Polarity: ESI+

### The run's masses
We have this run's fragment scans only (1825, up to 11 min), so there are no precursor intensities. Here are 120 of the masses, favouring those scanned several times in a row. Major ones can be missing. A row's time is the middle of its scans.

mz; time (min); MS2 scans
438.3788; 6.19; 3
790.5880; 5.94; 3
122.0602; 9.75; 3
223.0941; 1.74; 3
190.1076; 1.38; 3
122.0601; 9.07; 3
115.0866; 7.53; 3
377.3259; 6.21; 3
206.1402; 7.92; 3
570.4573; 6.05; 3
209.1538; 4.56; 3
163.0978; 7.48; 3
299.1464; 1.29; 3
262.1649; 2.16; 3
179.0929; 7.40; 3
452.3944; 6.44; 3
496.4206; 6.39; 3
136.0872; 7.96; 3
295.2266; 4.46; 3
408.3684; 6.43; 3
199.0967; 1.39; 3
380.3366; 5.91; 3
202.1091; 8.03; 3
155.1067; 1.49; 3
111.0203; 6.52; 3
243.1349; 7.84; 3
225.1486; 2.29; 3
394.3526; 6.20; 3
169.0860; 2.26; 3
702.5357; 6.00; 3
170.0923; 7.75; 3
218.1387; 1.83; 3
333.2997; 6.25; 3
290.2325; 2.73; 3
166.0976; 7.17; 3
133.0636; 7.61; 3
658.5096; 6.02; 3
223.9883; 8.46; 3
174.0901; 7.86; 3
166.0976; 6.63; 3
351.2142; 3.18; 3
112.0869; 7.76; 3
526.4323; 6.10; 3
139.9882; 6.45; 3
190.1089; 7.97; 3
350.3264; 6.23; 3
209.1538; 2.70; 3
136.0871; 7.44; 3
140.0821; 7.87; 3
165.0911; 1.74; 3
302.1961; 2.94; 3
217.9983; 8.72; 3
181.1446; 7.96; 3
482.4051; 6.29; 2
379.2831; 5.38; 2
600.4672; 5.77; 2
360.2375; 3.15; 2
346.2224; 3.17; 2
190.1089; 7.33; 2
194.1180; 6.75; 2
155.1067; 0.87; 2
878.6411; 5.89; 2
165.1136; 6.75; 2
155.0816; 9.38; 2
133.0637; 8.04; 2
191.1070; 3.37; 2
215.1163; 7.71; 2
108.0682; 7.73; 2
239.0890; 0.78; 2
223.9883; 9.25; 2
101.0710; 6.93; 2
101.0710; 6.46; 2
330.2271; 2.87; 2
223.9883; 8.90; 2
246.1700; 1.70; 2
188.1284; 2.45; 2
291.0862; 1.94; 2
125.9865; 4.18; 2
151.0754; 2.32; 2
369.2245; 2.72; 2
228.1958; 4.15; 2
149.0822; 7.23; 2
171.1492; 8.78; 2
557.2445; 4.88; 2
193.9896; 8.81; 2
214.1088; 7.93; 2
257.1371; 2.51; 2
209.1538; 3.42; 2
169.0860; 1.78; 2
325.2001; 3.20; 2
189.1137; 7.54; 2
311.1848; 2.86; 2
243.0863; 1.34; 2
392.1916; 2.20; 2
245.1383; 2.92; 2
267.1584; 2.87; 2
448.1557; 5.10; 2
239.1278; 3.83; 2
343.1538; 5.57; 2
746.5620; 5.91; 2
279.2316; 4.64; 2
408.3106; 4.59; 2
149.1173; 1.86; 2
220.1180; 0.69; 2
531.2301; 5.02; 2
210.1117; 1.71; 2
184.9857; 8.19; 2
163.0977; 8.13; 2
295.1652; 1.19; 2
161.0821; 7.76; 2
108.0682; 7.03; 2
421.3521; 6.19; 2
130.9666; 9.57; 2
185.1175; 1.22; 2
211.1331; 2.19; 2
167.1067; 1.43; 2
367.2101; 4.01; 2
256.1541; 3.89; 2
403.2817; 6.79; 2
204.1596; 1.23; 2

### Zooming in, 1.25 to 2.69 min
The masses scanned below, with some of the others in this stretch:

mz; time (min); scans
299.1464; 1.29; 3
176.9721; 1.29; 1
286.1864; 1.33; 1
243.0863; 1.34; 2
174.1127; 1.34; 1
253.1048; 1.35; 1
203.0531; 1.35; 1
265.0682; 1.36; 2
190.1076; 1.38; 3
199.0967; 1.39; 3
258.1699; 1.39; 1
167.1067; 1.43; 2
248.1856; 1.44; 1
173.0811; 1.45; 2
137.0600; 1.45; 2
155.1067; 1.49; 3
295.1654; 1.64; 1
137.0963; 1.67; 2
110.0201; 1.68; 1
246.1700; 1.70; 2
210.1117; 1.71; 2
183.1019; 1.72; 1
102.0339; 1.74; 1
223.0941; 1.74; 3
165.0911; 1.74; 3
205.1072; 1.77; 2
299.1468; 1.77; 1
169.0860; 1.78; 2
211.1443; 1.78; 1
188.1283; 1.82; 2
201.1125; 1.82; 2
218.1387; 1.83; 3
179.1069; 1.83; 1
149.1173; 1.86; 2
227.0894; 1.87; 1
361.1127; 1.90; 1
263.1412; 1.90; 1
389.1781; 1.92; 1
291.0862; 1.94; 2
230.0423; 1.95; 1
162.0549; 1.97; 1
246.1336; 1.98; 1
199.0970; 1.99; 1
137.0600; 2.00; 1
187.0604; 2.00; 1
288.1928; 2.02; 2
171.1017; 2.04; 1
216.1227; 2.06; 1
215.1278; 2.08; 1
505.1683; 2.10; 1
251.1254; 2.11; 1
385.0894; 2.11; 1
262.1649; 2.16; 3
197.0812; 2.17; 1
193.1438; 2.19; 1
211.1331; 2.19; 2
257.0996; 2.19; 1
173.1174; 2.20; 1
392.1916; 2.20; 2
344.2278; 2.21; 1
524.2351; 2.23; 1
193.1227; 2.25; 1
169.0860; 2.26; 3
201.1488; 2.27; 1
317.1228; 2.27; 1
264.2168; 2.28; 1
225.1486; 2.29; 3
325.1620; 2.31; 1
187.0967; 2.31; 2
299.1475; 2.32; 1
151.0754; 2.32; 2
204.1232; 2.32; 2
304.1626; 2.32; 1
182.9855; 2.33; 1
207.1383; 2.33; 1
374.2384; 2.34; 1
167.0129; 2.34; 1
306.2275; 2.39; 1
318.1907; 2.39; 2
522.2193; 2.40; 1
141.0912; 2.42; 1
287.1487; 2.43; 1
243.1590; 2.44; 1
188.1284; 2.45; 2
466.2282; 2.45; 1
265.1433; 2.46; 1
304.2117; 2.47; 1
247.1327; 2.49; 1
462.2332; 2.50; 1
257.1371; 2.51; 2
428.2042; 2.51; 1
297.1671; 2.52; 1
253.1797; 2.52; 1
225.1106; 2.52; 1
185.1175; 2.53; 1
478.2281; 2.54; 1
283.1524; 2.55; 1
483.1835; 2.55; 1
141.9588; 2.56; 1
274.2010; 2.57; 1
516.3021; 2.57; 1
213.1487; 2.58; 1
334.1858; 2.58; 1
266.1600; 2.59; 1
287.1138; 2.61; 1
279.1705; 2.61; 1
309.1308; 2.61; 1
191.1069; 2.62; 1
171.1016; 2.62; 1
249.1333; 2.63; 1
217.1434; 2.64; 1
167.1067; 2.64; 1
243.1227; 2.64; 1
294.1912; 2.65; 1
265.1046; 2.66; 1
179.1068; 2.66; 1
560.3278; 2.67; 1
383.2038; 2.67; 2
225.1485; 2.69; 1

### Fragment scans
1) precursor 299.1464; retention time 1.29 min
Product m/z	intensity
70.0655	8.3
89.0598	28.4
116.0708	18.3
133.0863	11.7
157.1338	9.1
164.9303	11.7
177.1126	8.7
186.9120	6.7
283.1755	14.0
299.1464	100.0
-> By mass alone: 157.1338 C8H17N2O+, 133.0863 C6H13O3+, 116.0708 C5H10NO2+, 89.0598 C4H9O2+, 70.0655 C4H8N+. Commonly read as 133.0863 (polyethylene glycol unit), 89.0598 (polyethylene glycol unit), 70.0655 (proline immonium), though other structures fit. No formula scored well. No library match.

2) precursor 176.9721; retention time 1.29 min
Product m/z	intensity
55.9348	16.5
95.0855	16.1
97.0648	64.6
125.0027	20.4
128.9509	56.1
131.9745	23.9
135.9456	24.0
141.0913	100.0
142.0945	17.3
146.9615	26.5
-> Likely inorganic or metal-containing ion.

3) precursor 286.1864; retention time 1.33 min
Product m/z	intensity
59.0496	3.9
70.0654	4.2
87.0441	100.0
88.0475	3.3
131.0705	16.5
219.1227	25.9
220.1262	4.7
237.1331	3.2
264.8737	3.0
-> Ion formula probably C11H28NO7+.
Possible structures for C11H24O7 [M+NH4]+ (probability): COC(O)COCCOCCOCCOCCO (0.15); not listed (0.85)
Fragment ions: 219.1227 C10H19O5+; 131.0705 C6H11O3+; 87.0441 C4H7O2+

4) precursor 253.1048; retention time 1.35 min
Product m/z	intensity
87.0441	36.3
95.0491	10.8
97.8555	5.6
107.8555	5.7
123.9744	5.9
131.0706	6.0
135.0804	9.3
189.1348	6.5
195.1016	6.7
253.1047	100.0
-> Ion formula probably C11H18NaO5+. Another ion of the same compound would help confirm this.
Fragment ions: 253.1047 C11H18NaO5+ precursor; 195.1016 C11H15O3+; 135.0804 C9H11O+; 131.0706 C6H11O3+ (C5H7NaO2 lost); 95.0491 C6H7O+ (C5H11NaO4 lost); 87.0441 C4H7O2+ (C7H11NaO3 lost)

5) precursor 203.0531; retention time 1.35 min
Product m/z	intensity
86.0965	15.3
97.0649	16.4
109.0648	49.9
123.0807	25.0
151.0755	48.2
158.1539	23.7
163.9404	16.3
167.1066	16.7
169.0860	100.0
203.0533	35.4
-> No formula scored well. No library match.

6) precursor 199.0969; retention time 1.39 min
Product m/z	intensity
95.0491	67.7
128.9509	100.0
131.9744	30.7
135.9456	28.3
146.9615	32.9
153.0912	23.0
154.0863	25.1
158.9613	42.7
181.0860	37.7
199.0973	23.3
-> Ion formula C10H15O4+; adduct and structure open. A better scan would help confirm this. Much of the strong signal is not assigned to this ion.

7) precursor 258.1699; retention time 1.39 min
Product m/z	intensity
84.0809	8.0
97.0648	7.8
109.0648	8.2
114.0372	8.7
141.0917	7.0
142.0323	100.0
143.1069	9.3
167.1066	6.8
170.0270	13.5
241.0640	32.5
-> Ion formula probably C13H24NO4+. Much of the strong signal is not assigned to this ion.

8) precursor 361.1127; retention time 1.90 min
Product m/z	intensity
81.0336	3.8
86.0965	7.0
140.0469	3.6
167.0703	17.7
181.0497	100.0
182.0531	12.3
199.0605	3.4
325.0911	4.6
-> C15H21O10+; most likely C15H20O10 as [M+H]+. No structure assigned.
Possible structures for C15H20O10 [M+H]+ (probability): COc1cc(C(=O)OCC2OC(O)C(O)C(O)C2O)cc(OC)c1O (0.32); COc1cc(C(=O)C2(O)OC(CO)C(O)C(O)C2O)cc(OC)c1O (0.05); COc1cc(C(=O)OCC(O)C(O)C(O)C(O)C=O)cc(OC)c1O (in silico) (0.03); not listed (0.60)
Fragment ions: 325.0911 C15H17O8+ (2 H2O lost); 181.0497 C9H9O4+ (C6H12O6 lost); 167.0703 C9H11O3+ (C6H10O7 lost)

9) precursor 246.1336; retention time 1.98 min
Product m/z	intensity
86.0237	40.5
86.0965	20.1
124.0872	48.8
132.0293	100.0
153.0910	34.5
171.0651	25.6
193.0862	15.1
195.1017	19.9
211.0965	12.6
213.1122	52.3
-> C11H20NO5+; most likely C11H19NO5 as [M+H]+. No structure assigned. Likely class: Carboxylic acids and derivatives. A better scan would help confirm this.
Fragment ions: 211.0965 C11H15O4+ (H2O + NH3 lost); 193.0862 C11H13O3+ (2 H2O + NH3 lost); 171.0651 C8H11O4+ (C3H9NO lost); 153.0910 C9H13O2+ (C2H7NO3 lost); 132.0293 C4H6NO4+ (C7H14O lost); 86.0965 C5H12N+ (C6H8O5 lost); 86.0237 C3H4NO2+ (C8H16O3 lost)

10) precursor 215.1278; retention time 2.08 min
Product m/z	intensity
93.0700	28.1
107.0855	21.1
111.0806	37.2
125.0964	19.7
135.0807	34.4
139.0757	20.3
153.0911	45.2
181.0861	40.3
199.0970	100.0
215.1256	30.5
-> Ion formula C11H19O4+; adduct and structure open. A better scan would help confirm this.
Fragment ions: 215.1256 C11H19O4+ precursor; 199.0970 C10H15O4+ (CH4 lost); 181.0861 C10H13O3+; 153.0911 C9H13O2+ (C2H6O2 lost); 139.0757 C8H11O2+ (C3H8O2 lost); 135.0807 C9H11O+; 125.0964 C8H13O+ (C3H6O3 lost); 111.0806 C7H11O+ (C4H8O3 lost); 107.0855 C8H11+ (C3H8O4 lost); 93.0700 C7H9+ (C4H10O4 lost)

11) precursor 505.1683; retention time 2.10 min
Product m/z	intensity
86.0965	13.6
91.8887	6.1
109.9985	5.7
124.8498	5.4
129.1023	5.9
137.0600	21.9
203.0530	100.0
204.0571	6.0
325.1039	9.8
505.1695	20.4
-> By mass alone: 137.0600 C8H9O2+, 129.1023 C6H13N2O+, 86.0965 C5H12N+. No formula scored well. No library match.

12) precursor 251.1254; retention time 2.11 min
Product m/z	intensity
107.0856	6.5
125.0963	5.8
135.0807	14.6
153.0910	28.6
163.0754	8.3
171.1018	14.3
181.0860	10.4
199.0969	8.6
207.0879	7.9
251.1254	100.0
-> C12H20NaO4+; most likely C12H20O4 as [M+Na]+. No structure assigned. Another ion of the same compound would help confirm this.
Fragment ions: 251.1254 C12H20NaO4+ precursor; 199.0969 C10H15O4+ (C2H5Na lost); 181.0860 C10H13O3+; 171.1018 C9H15O3+ (C3H5NaO lost); 163.0754 C10H11O2+; 153.0910 C9H13O2+ (C3H7NaO2 lost); 135.0807 C9H11O+; 125.0963 C8H13O+ (C4H7NaO3 lost); 107.0856 C8H11+ (C4H9NaO4 lost)

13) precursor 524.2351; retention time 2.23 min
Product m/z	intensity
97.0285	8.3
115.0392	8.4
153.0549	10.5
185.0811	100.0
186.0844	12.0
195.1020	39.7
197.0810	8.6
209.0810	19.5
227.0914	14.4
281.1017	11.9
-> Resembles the [M+NH4]+ spectrum of 2-[(3,4,5-trihydroxyoxan-2-yl)oxymethyl]-6-(3,4,5-trimethoxyphenoxy)oxane-3,4,5-triol (COc1cc(OC2OC(COC3OCC(O)C(O)C3O)C(O)C(O)C2O)cc(OC)c1OC, m/z 496.2025); the precursor differs by +C2H4. Ion C22H38NO13+, neutral C22H34O13. Treat the relationship as a lead only.
Fragment ions: 281.1017 C14H17O6+; 227.0914 C11H15O5+; 209.0810 C11H13O4+; 197.0810 C10H13O4+; 195.1020 C11H15O3+; 185.0811 C9H13O4+; 153.0549 C8H9O3+; 115.0392 C5H7O3+; 97.0285 C5H5O2+

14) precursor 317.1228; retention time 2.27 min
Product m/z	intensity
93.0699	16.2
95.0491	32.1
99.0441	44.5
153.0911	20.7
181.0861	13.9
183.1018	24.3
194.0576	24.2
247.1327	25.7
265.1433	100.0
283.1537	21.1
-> By mass alone: 153.0911 C9H13O2+, 99.0441 C5H7O2+, 95.0491 C6H7O+, 93.0699 C7H9+. No formula scored well. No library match.

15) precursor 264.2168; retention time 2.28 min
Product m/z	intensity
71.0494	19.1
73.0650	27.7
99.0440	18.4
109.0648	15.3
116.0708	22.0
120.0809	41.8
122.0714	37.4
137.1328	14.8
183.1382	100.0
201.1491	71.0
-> Ion formula probably C13H30NO4+.
Fragment ions: 201.1491 C11H21O3+; 183.1382 C11H19O2+; 137.1328 C10H17+; 109.0648 C7H9O+; 99.0440 C5H7O2+; 73.0650 C4H9O+ (C9H21NO3 lost); 71.0494 C4H7O+

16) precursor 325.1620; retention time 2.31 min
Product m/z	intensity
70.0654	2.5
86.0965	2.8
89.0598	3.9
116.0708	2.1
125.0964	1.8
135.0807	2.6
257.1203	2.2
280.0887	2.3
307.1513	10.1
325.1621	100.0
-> Precursor loses H2O to 307.1513. By mass alone: 135.0807 C9H11O+, 125.0964 C8H13O+, 116.0708 C5H10NO2+, 89.0598 C4H9O2+, 86.0965 C5H12N+, 70.0654 C4H8N+. Commonly read as 89.0598 (polyethylene glycol unit), 86.0965 (leucine or isoleucine immonium), 70.0654 (proline immonium), though other structures fit. No formula scored well. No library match.

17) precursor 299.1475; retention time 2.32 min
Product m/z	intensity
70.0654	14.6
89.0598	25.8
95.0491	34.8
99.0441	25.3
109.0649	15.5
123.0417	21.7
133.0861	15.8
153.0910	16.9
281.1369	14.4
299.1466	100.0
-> Precursor loses H2O to 281.1369. By mass alone: 133.0861 C6H13O3+, 109.0649 C7H9O+, 99.0441 C5H7O2+, 95.0491 C6H7O+, 89.0598 C4H9O2+, 70.0654 C4H8N+. Commonly read as 133.0861 (polyethylene glycol unit), 89.0598 (polyethylene glycol unit), 70.0654 (proline immonium), though other structures fit. No formula scored well. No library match.

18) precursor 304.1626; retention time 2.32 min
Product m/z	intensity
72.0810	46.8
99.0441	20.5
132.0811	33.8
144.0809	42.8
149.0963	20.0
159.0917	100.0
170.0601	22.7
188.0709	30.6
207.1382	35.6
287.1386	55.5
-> By mass alone: 149.0963 C10H13O+, 132.0811 C9H10N+, 99.0441 C5H7O2+, 72.0810 C4H10N+. No formula scored well. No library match.

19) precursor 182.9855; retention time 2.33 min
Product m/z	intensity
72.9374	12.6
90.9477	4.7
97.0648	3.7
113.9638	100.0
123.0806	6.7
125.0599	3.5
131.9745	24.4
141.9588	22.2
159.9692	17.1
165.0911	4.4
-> Likely inorganic or metal-containing ion.

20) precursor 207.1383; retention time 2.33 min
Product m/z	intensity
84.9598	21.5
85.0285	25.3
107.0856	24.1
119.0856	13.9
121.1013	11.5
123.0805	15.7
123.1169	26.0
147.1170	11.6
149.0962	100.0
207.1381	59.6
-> C13H19O2+; most likely C13H18O2 as [M+H]+. No structure assigned.
Possible structures for C13H18O2 [M+H]+ (probability): 3,5,5-trimethyl-4-[(E)-3-oxobut-1-enyl]cyclohex-3-en-1-one, CC(=O)C=CC1=C(C)CC(=O)CC1(C)C (0.07); 4-Oxo-b-ionone, CC(=O)C=CC1=C(C)C(=O)CCC1(C)C (0.03); not listed (0.90)
Fragment ions: 207.1381 C13H19O2+ precursor; 149.0962 C10H13O+ (C3H6O lost); 147.1170 C11H15+ (C2H4O2 lost); 123.1169 C9H15+ (C4H4O2 lost); 123.0805 C8H11O+ (C5H8O lost); 121.1013 C9H13+ (C4H6O2 lost); 119.0856 C9H11+ (C4H8O2 lost); 107.0856 C8H11+ (C5H8O2 lost); 85.0285 C4H5O2+ (C9H14 lost)

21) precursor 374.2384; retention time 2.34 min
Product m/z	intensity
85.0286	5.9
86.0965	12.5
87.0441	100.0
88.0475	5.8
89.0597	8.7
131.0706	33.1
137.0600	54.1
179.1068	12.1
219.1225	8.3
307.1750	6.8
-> By mass alone: 137.0600 C8H9O2+, 131.0706 C6H11O3+, 89.0597 C4H9O2+, 87.0441 C4H7O2+, 86.0965 C5H12N+, 85.0286 C4H5O2+. No formula scored well. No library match.

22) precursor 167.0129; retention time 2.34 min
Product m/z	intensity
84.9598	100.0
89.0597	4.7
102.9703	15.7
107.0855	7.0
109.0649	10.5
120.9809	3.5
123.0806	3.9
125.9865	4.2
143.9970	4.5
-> Likely calcium adduct ion: CaC5H7N2O2+.

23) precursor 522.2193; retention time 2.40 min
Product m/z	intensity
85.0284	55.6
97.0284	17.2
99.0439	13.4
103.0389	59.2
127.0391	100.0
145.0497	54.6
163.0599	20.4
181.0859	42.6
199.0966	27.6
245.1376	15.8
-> C22H36NO13+; most likely C22H32O13 as [M+NH4]+. No structure assigned.
Fragment ions: 245.1376 C12H21O5+; 199.0966 C10H15O4+; 181.0859 C10H13O3+; 163.0599 C6H11O5+; 145.0497 C6H9O4+; 127.0391 C6H7O3+; 103.0389 C4H7O3+; 99.0439 C5H7O2+; 97.0284 C5H5O2+; 85.0284 C4H5O2+

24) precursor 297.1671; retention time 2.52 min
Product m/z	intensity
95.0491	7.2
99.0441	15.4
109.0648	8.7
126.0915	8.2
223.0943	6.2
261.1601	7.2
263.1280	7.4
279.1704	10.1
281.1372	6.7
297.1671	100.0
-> By mass alone: 126.0915 C7H12NO+, 99.0441 C5H7O2+, 95.0491 C6H7O+. No formula scored well. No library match.

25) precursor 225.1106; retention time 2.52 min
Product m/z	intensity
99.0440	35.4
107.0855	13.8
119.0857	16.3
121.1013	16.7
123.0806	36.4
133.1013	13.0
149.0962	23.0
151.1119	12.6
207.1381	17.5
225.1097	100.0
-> Ion formula probably C10H18NaO4+. The call may need more than this one scan.
Fragment ions: 225.1097 C10H18NaO4+ precursor; 151.1119 C10H15O+; 149.0962 C10H13O+; 133.1013 C10H13+; 123.0806 C8H11O+; 121.1013 C9H13+; 119.0857 C9H11+; 107.0855 C8H11+; 99.0440 C5H7O2+ (C5H11NaO2 lost)

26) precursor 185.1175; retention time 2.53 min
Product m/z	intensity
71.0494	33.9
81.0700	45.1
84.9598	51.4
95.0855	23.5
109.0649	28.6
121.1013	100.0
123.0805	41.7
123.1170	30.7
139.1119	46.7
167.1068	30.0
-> C10H17O3+; most likely C10H16O3 as [M+H]+. No structure assigned.
Fragment ions: 167.1068 C10H15O2+ (H2O lost); 139.1119 C9H15O+ (CH2O2 lost); 123.1170 C9H15+ (CH2O3 lost); 123.0805 C8H11O+ (C2H6O2 lost); 121.1013 C9H13+ (CH2O2 + H2O lost); 109.0649 C7H9O+ (C3H8O2 lost); 95.0855 C7H11+ (C3H6O3 lost); 81.0700 C6H9+ (C4H8O3 lost); 71.0494 C4H7O+ (C6H10O2 lost)

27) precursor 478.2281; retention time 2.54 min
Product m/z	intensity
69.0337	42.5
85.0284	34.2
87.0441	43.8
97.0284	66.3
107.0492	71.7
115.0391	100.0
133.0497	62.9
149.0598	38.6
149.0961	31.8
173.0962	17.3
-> [M+NH4]+ of C21H32O11; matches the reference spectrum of CC(CCc1ccc(O)cc1)OC1OC(COC2OCC(O)(CO)C2O)C(O)C(O)C1O. Stereochemistry is not determined. (Fatty Acyls).
Fragment ions: 173.0962 C12H13O+; 149.0961 C10H13O+; 149.0598 C9H9O2+; 133.0497 C5H9O4+; 115.0391 C5H7O3+; 107.0492 C7H7O+; 97.0284 C5H5O2+; 87.0441 C4H7O2+; 85.0284 C4H5O2+; 69.0337 C4H5O+

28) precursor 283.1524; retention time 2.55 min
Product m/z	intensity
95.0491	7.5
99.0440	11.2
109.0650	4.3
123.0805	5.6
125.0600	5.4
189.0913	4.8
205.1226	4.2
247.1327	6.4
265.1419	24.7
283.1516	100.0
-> Precursor loses H2O to 265.1419, 2 H2O to 247.1327. By mass alone: 125.0600 C7H9O2+, 123.0805 C8H11O+, 109.0650 C7H9O+, 99.0440 C5H7O2+, 95.0491 C6H7O+. Tentative formulas, best first: C13H24NaO5+, score 0.08. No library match.

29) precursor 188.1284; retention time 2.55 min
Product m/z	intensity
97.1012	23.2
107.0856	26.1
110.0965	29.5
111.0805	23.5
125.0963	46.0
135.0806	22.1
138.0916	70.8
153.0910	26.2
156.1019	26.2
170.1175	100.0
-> Ion formula C9H18NO3+; adduct and structure open. A better scan would help confirm this.
Fragment ions: 170.1175 C9H16NO2+ (H2O lost); 156.1019 C8H14NO2+ (CH4O lost); 153.0910 C9H13O2+ (H2O + NH3 lost); 138.0916 C8H12NO+; 135.0806 C9H11O+ (2 H2O + NH3 lost); 125.0963 C8H13O+ (CH5NO2 lost); 111.0805 C7H11O+ (C2H7NO2 lost); 110.0965 C7H12N+ (C2H6O3 lost); 107.0856 C8H11+; 97.1012 C7H13+ (C2H5NO3 lost)

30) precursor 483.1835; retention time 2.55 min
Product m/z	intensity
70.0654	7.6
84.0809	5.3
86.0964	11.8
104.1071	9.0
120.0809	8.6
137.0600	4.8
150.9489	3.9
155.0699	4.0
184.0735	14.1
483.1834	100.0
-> Comes out with scan 27, and together they fit one molecule, C21H32O11, as [M+NH4]+ there and [M+Na]+ here. Going by this scan only: By mass alone: 155.0699 C8H11O3+, 137.0600 C8H9O2+, 120.0809 C8H10N+, 104.1071 C5H14NO+, 86.0964 C5H12N+, 84.0809 C5H10N+, 70.0654 C4H8N+. Commonly read as 120.0809 (phenylalanine immonium), 104.1071 (choline), 84.0809 (lysine or pipecolate immonium), though other structures fit. No formula scored well. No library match.

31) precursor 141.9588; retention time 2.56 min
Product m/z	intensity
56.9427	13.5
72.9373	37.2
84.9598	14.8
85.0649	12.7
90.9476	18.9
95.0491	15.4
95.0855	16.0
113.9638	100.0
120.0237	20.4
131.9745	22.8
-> Likely iron adduct ion: FeC3H4NO2+.

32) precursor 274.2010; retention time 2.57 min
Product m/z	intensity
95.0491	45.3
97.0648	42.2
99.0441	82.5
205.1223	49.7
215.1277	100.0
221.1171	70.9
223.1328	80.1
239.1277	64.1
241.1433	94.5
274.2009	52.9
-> Ion formula probably C14H28NO4+.
Fragment ions: 274.2009 C14H28NO4+ precursor; 215.1277 C11H19O4+ (C3H9N lost); 99.0441 C5H7O2+ (C9H21NO2 lost); 97.0648 C6H9O+ (C8H19NO3 lost); 95.0491 C6H7O+

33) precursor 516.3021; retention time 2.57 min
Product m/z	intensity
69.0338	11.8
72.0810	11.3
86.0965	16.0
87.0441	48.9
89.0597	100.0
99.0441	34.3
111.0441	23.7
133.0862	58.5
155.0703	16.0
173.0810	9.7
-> Ion formula probably C22H46NO12+.
Possible structures for C22H42O12 [M+NH4]+ (probability): OCCOCCOCCOCCOC1COC2C(OCCOCCOCCOCCO)COC12 (0.28); O=C(CCCCC(=O)OCCOCCOCCOCCO)OCCOCCOCCOCCO (0.06); OCCOCCOCCOCCOCCOC1COC2C(OCCOCCOCCO)COC12 (in silico) (0.03); not listed (0.63)
Fragment ions: 173.0810 C8H13O4+; 155.0703 C8H11O3+; 133.0862 C6H13O3+; 111.0441 C6H7O2+; 99.0441 C5H7O2+; 89.0597 C4H9O2+; 87.0441 C4H7O2+; 69.0338 C4H5O+

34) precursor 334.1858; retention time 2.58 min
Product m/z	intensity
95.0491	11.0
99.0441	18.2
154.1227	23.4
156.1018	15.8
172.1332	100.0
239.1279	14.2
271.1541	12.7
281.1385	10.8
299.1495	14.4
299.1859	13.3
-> C15H28NO7+; most likely C15H27NO7 as [M+H]+. No structure assigned.
Fragment ions: 299.1495 C15H23O6+ (H2O + NH3 lost); 281.1385 C15H21O5+ (2 H2O + NH3 lost); 271.1541 C14H23O5+ (CH5NO2 lost); 239.1279 C13H19O4+; 172.1332 C9H18NO2+ (C6H10O5 lost); 156.1018 C8H14NO2+ (C7H14O5 lost); 154.1227 C9H16NO+ (C6H12O6 lost); 99.0441 C5H7O2+; 95.0491 C6H7O+

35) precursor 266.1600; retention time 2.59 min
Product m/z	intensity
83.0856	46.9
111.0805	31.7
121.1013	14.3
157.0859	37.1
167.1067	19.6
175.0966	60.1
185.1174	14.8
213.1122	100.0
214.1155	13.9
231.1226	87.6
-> A weak lead: MG 8:1;O2, C11H20O6, [M+NH4]+.
Fragment ions: 231.1226 C11H19O5+ (H2O + NH3 lost); 213.1122 C11H17O4+ (2 H2O + NH3 lost); 185.1174 C10H17O3+; 175.0966 C8H15O4+ (C3H9NO2 lost); 167.1067 C10H15O2+; 157.0859 C8H13O3+; 121.1013 C9H13+; 111.0805 C7H11O+; 83.0856 C6H11+ (C5H13NO6 lost)

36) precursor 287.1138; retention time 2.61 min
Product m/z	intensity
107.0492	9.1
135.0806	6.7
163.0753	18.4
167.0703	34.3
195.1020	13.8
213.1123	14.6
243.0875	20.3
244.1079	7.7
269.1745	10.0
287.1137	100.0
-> Tentatively 10-(2-hydroxyethyl)-7,8-dimethylbenzo[g]pteridine-2,4-dione, Cc1cc2nc3c(=O)[nH]c(=O)nc-3n(CCO)c2cc1C (C14H14N4O3, [M+H]+). Likely class: Pteridines and derivatives.
Possible structures for C14H14N4O3 [M+H]+ (probability): 10-(2-hydroxyethyl)-7,8-dimethylbenzo[g]pteridine-2,4-dione, Cc1cc2nc3c(=O)[nH]c(=O)nc-3n(CCO)c2cc1C (0.55); Cc1cc2nc3nc(O)n(CCO)c(=O)c3nc2cc1C (in silico) (0.03); not listed (0.42)
Fragment ions: 287.1137 C14H15N4O3+ precursor; 244.1079 C13H14N3O2+ (HNCO lost); 243.0875 C12H11N4O2+ (C2H4O lost); 167.0703 C9H11O3+ (C5H4N4 lost); 163.0753 C10H11O2+ (C4H4N4O lost); 135.0806 C9H11O+ (C5H4N4O2 lost); 107.0492 C7H7O+ (C7H8N4O2 lost)

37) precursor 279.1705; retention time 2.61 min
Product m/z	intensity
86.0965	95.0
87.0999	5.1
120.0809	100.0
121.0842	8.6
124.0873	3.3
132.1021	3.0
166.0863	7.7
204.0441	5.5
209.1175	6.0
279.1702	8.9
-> Tentatively H-Phe-Leu-OH, CC(C)CC(NC(=O)C(N)Cc1ccccc1)C(=O)O or a related isomer (C15H22N2O3, [M+H]+). Likely class: Carboxylic acids and derivatives.
Fragment ions: 279.1702 C15H23N2O3+ precursor; 209.1175 C12H17O3+ (C3H6N2 lost); 166.0863 C9H12NO2+ (C6H11NO lost); 120.0809 C8H10N+ (C7H13NO3 lost); 86.0965 C5H12N+ (C10H11NO3 lost)

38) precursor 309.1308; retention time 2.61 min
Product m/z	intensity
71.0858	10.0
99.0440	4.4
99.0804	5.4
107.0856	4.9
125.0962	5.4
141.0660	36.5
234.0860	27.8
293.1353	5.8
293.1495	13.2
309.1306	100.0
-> C14H22NaO6+; most likely C14H22O6 as [M+Na]+. No structure assigned.
Possible structures for C14H22O6 [M+Na]+ (probability): COc1cc(CCCO)cc(OC)c1OC(CO)CO (0.19); not listed (0.81)
Fragment ions: 309.1306 C14H22NaO6+ precursor; 234.0860 C11H15NaO4+•; 125.0962 C8H13O+ (C6H9NaO5 lost); 107.0856 C8H11+; 99.0804 C6H11O+; 99.0440 C5H7O2+; 71.0858 C5H11+

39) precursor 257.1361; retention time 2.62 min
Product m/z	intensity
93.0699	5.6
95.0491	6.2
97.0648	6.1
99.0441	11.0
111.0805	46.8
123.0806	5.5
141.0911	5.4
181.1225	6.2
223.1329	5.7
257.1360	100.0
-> Ion formula probably C11H22NaO5+. Another ion of the same compound would help confirm this.
Fragment ions: 257.1360 C11H22NaO5+ precursor; 181.1225 C11H17O2+; 141.0911 C8H13O2+; 123.0806 C8H11O+; 111.0805 C7H11O+; 99.0441 C5H7O2+; 97.0648 C6H9O+; 95.0491 C6H7O+; 93.0699 C7H9+

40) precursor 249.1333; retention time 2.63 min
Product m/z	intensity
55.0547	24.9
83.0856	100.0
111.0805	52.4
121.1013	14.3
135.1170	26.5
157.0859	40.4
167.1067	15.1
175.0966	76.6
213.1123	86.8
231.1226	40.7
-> Comes out with scan 35, and together they fit one molecule, C11H20O6, as [M+NH4]+ there and [M+H]+ here. A weak lead: MG 8:1;O2, C11H20O6, [M+H]+.
Fragment ions: 231.1226 C11H19O5+ (H2O lost); 213.1123 C11H17O4+ (2 H2O lost); 175.0966 C8H15O4+ (C3H6O2 lost); 167.1067 C10H15O2+; 157.0859 C8H13O3+ (C3H8O3 lost); 135.1170 C10H15+; 121.1013 C9H13+; 111.0805 C7H11O+ (C4H10O5 lost); 83.0856 C6H11+ (C5H10O6 lost); 55.0547 C4H7+ (C7H14O6 lost)

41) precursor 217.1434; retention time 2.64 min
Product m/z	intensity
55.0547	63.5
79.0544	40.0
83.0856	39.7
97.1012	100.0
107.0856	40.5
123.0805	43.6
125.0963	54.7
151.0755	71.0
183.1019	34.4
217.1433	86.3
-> A weak lead: MG 8:1, C11H20O4, [M+H]+.
Fragment ions: 217.1433 C11H21O4+ precursor; 183.1019 C10H15O3+; 151.0755 C9H11O2+; 125.0963 C8H13O+ (C3H8O3 lost); 123.0805 C8H11O+; 107.0856 C8H11+; 97.1012 C7H13+ (C4H8O4 lost); 83.0856 C6H11+ (C5H10O4 lost); 79.0544 C6H7+; 55.0547 C4H7+ (C7H14O4 lost)

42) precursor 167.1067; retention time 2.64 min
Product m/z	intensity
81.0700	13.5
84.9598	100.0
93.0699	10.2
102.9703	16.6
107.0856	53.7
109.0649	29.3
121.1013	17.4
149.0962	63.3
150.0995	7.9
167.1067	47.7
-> Ion formula C10H15O2+; adduct and structure open.
Fragment ions: 167.1067 C10H15O2+ precursor; 149.0962 C10H13O+ (H2O lost); 121.1013 C9H13+ (CH2O2 lost); 109.0649 C7H9O+ (C3H6O lost); 107.0856 C8H11+ (C2H4O2 lost); 93.0699 C7H9+ (C3H6O2 lost); 81.0700 C6H9+ (C4H6O2 lost)

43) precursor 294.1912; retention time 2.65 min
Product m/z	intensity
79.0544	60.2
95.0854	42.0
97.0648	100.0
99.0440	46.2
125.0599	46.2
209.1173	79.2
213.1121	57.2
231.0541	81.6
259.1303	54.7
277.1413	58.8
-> C13H28NO6+; most likely C13H24O6 as [M+NH4]+. No structure assigned. A better scan would help confirm this.
Fragment ions: 213.1121 C11H17O4+; 209.1173 C12H17O3+; 125.0599 C7H9O2+; 99.0440 C5H7O2+; 97.0648 C6H9O+; 95.0854 C7H11+; 79.0544 C6H7+

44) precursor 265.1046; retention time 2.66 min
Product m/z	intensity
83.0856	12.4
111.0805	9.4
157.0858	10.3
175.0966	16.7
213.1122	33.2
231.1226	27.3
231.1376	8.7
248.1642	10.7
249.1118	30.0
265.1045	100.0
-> By mass alone: 157.0858 C8H13O3+, 111.0805 C7H11O+, 83.0856 C6H11+. No formula scored well. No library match.

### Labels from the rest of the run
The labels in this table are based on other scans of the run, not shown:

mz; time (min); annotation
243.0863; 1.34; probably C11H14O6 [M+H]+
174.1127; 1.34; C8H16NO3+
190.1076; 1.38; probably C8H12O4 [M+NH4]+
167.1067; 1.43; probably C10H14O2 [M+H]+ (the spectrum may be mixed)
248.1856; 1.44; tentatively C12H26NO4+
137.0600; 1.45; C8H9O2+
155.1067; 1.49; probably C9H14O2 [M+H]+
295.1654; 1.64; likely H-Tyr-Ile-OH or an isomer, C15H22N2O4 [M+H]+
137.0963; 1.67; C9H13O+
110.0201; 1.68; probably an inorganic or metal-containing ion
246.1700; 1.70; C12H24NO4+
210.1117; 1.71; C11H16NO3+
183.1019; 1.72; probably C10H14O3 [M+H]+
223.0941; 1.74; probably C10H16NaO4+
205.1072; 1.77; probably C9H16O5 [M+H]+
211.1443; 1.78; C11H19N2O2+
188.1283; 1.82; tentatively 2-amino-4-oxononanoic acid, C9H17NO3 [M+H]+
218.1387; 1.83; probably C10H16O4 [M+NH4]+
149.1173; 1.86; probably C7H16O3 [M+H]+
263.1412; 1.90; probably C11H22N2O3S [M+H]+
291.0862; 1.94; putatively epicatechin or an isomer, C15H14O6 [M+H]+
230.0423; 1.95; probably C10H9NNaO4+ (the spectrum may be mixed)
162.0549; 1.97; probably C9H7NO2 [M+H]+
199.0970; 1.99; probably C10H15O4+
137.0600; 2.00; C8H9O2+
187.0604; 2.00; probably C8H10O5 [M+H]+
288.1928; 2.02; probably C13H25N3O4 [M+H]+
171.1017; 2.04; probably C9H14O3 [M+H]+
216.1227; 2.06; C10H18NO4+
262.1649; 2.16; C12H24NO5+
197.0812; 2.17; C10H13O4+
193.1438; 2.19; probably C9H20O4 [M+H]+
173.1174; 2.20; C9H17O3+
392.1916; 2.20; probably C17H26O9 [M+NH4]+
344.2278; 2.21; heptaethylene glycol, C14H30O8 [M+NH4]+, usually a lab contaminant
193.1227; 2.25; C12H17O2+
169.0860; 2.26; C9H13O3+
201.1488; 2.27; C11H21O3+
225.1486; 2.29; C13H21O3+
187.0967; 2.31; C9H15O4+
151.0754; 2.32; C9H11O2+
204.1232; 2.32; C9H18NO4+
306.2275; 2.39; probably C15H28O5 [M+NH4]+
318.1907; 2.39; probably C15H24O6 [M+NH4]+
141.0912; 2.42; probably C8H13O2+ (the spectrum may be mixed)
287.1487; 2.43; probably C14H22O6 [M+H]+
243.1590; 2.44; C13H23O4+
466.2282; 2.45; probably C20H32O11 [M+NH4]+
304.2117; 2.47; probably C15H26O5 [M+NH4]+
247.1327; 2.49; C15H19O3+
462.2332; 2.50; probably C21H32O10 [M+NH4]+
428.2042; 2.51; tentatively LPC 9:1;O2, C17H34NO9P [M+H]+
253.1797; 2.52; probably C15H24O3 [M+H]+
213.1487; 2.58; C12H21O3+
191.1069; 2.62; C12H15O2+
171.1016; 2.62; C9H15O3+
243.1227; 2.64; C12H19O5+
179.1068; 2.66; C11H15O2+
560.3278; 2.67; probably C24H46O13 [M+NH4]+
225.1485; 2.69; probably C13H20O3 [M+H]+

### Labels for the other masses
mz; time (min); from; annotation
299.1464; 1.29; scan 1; unlabelled
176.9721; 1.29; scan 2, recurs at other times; probably an inorganic or metal-containing ion (perhaps background, or a peak's tail)
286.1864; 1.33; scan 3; tentatively C11H28NO7+
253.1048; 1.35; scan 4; tentatively C11H18NaO5+
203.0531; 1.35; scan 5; unlabelled
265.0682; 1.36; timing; probably [M+Na]+ of the molecule that gives 243.0863 (C11H14O6)
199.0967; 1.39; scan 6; probably C10H15O4+ (the spectrum may be mixed)
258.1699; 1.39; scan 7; tentatively C13H24NO4+ (the spectrum may be mixed)
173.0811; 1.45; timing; probably [M+H]+ of the molecule that gives 190.1076 (C8H12O4)
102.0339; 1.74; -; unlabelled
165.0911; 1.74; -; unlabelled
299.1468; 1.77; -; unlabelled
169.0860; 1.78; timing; probably [M+H-2H2O]+ of the molecule that gives 205.1072 (C9H16O5)
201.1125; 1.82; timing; probably [M+H]+ of the molecule that gives 218.1387 (C10H16O4)
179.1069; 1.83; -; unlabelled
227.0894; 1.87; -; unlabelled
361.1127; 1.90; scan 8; probably C15H20O10 [M+H]+
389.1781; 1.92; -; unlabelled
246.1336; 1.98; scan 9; probably C11H19NO5 [M+H]+
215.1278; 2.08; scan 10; probably C11H19O4+
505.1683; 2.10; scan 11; unlabelled
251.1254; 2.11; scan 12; probably C12H20O4 [M+Na]+
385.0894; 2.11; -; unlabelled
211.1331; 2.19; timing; probably [M+H-H2O]+ of the molecule that gives 251.1254 (C12H20O4)
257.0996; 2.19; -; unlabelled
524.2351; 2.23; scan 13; probably C22H34O13 [M+NH4]+
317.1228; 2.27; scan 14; unlabelled
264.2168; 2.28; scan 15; tentatively C13H30NO4+
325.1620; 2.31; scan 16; unlabelled
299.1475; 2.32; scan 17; unlabelled
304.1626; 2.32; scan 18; unlabelled
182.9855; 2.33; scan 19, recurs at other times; probably an inorganic or metal-containing ion (perhaps background, or a peak's tail)
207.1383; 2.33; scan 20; probably C13H18O2 [M+H]+
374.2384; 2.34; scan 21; unlabelled
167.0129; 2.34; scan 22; probably a calcium adduct ion
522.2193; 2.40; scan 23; probably C22H32O13 [M+NH4]+
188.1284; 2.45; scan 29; probably C9H18NO3+
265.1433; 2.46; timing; probably [M+H-2H2O]+ of the molecule that gives 318.1907 (C15H24O6)
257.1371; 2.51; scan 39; tentatively C11H22NaO5+
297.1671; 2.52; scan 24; unlabelled
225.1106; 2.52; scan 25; tentatively C10H18NaO4+
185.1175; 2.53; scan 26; probably C10H16O3 [M+H]+
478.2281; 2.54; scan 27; putatively CC(CCc1ccc(O)cc1)OC1OC(COC2OCC(O)(CO)C2O)C(O)C(O)C1O or an isomer, C21H32O11 [M+NH4]+
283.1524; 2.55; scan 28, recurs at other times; unlabelled (perhaps background, or a peak's tail)
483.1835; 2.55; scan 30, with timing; probably [M+Na]+ of the molecule that gives 478.2281 (C21H32O11)
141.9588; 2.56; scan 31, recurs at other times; probably an iron adduct ion (perhaps background, or a peak's tail)
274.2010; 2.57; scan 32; tentatively C14H28NO4+
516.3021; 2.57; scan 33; tentatively C22H46NO12+
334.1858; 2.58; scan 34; probably C15H27NO7 [M+H]+
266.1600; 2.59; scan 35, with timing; probably [M+NH4]+ of the molecule that gives 249.1333 (tentatively MG 8:1;O2)
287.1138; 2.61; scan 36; tentatively 10-(2-hydroxyethyl)-7,8-dimethylbenzo[g]pteridine-2,4-dione, C14H14N4O3 [M+H]+
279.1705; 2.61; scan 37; tentatively H-Phe-Leu-OH or an isomer, C15H22N2O3 [M+H]+
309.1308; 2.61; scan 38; probably C14H22O6 [M+Na]+
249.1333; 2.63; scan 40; tentatively MG 8:1;O2, C11H20O6 [M+H]+
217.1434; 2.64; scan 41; tentatively MG 8:1, C11H20O4 [M+H]+
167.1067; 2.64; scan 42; C10H15O2+
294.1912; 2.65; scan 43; probably C13H24O6 [M+NH4]+
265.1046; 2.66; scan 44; unlabelled
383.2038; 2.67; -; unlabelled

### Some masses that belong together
- At 1.34 min, 2 masses probably come from one molecule, C11H14O6: 243.0863 [M+H]+ and 265.0682 [M+Na]+.
- At 1.38 min, 2 masses probably come from one molecule, C8H12O4: 190.1076 [M+NH4]+ and 173.0811 [M+H]+.
- At 1.77 min, 2 masses probably come from one molecule, C9H16O5: 205.1072 [M+H]+ and 169.0860 [M+H-2H2O]+.
- At 1.83 min, 2 masses probably come from one molecule, C10H16O4: 218.1387 [M+NH4]+ and 201.1125 [M+H]+.
- At 2.11 min, 2 masses probably come from one molecule, C12H20O4: 251.1254 [M+Na]+ and 211.1331 [M+H-H2O]+.
- At 2.39 min, 2 masses probably come from one molecule, C15H24O6: 318.1907 [M+NH4]+ and 265.1433 [M+H-2H2O]+.
- At 2.54 min, 2 masses probably come from one molecule, putatively CC(CCc1ccc(O)cc1)OC1OC(COC2OCC(O)(CO)C2O)C(O)C(O)C1O or an isomer (C21H32O11): 478.2281 [M+NH4]+ and 483.1835 [M+Na]+.
- At 2.63 min, 2 masses probably come from one molecule, tentatively MG 8:1;O2 (C11H20O6): 249.1333 [M+H]+ and 266.1600 [M+NH4]+.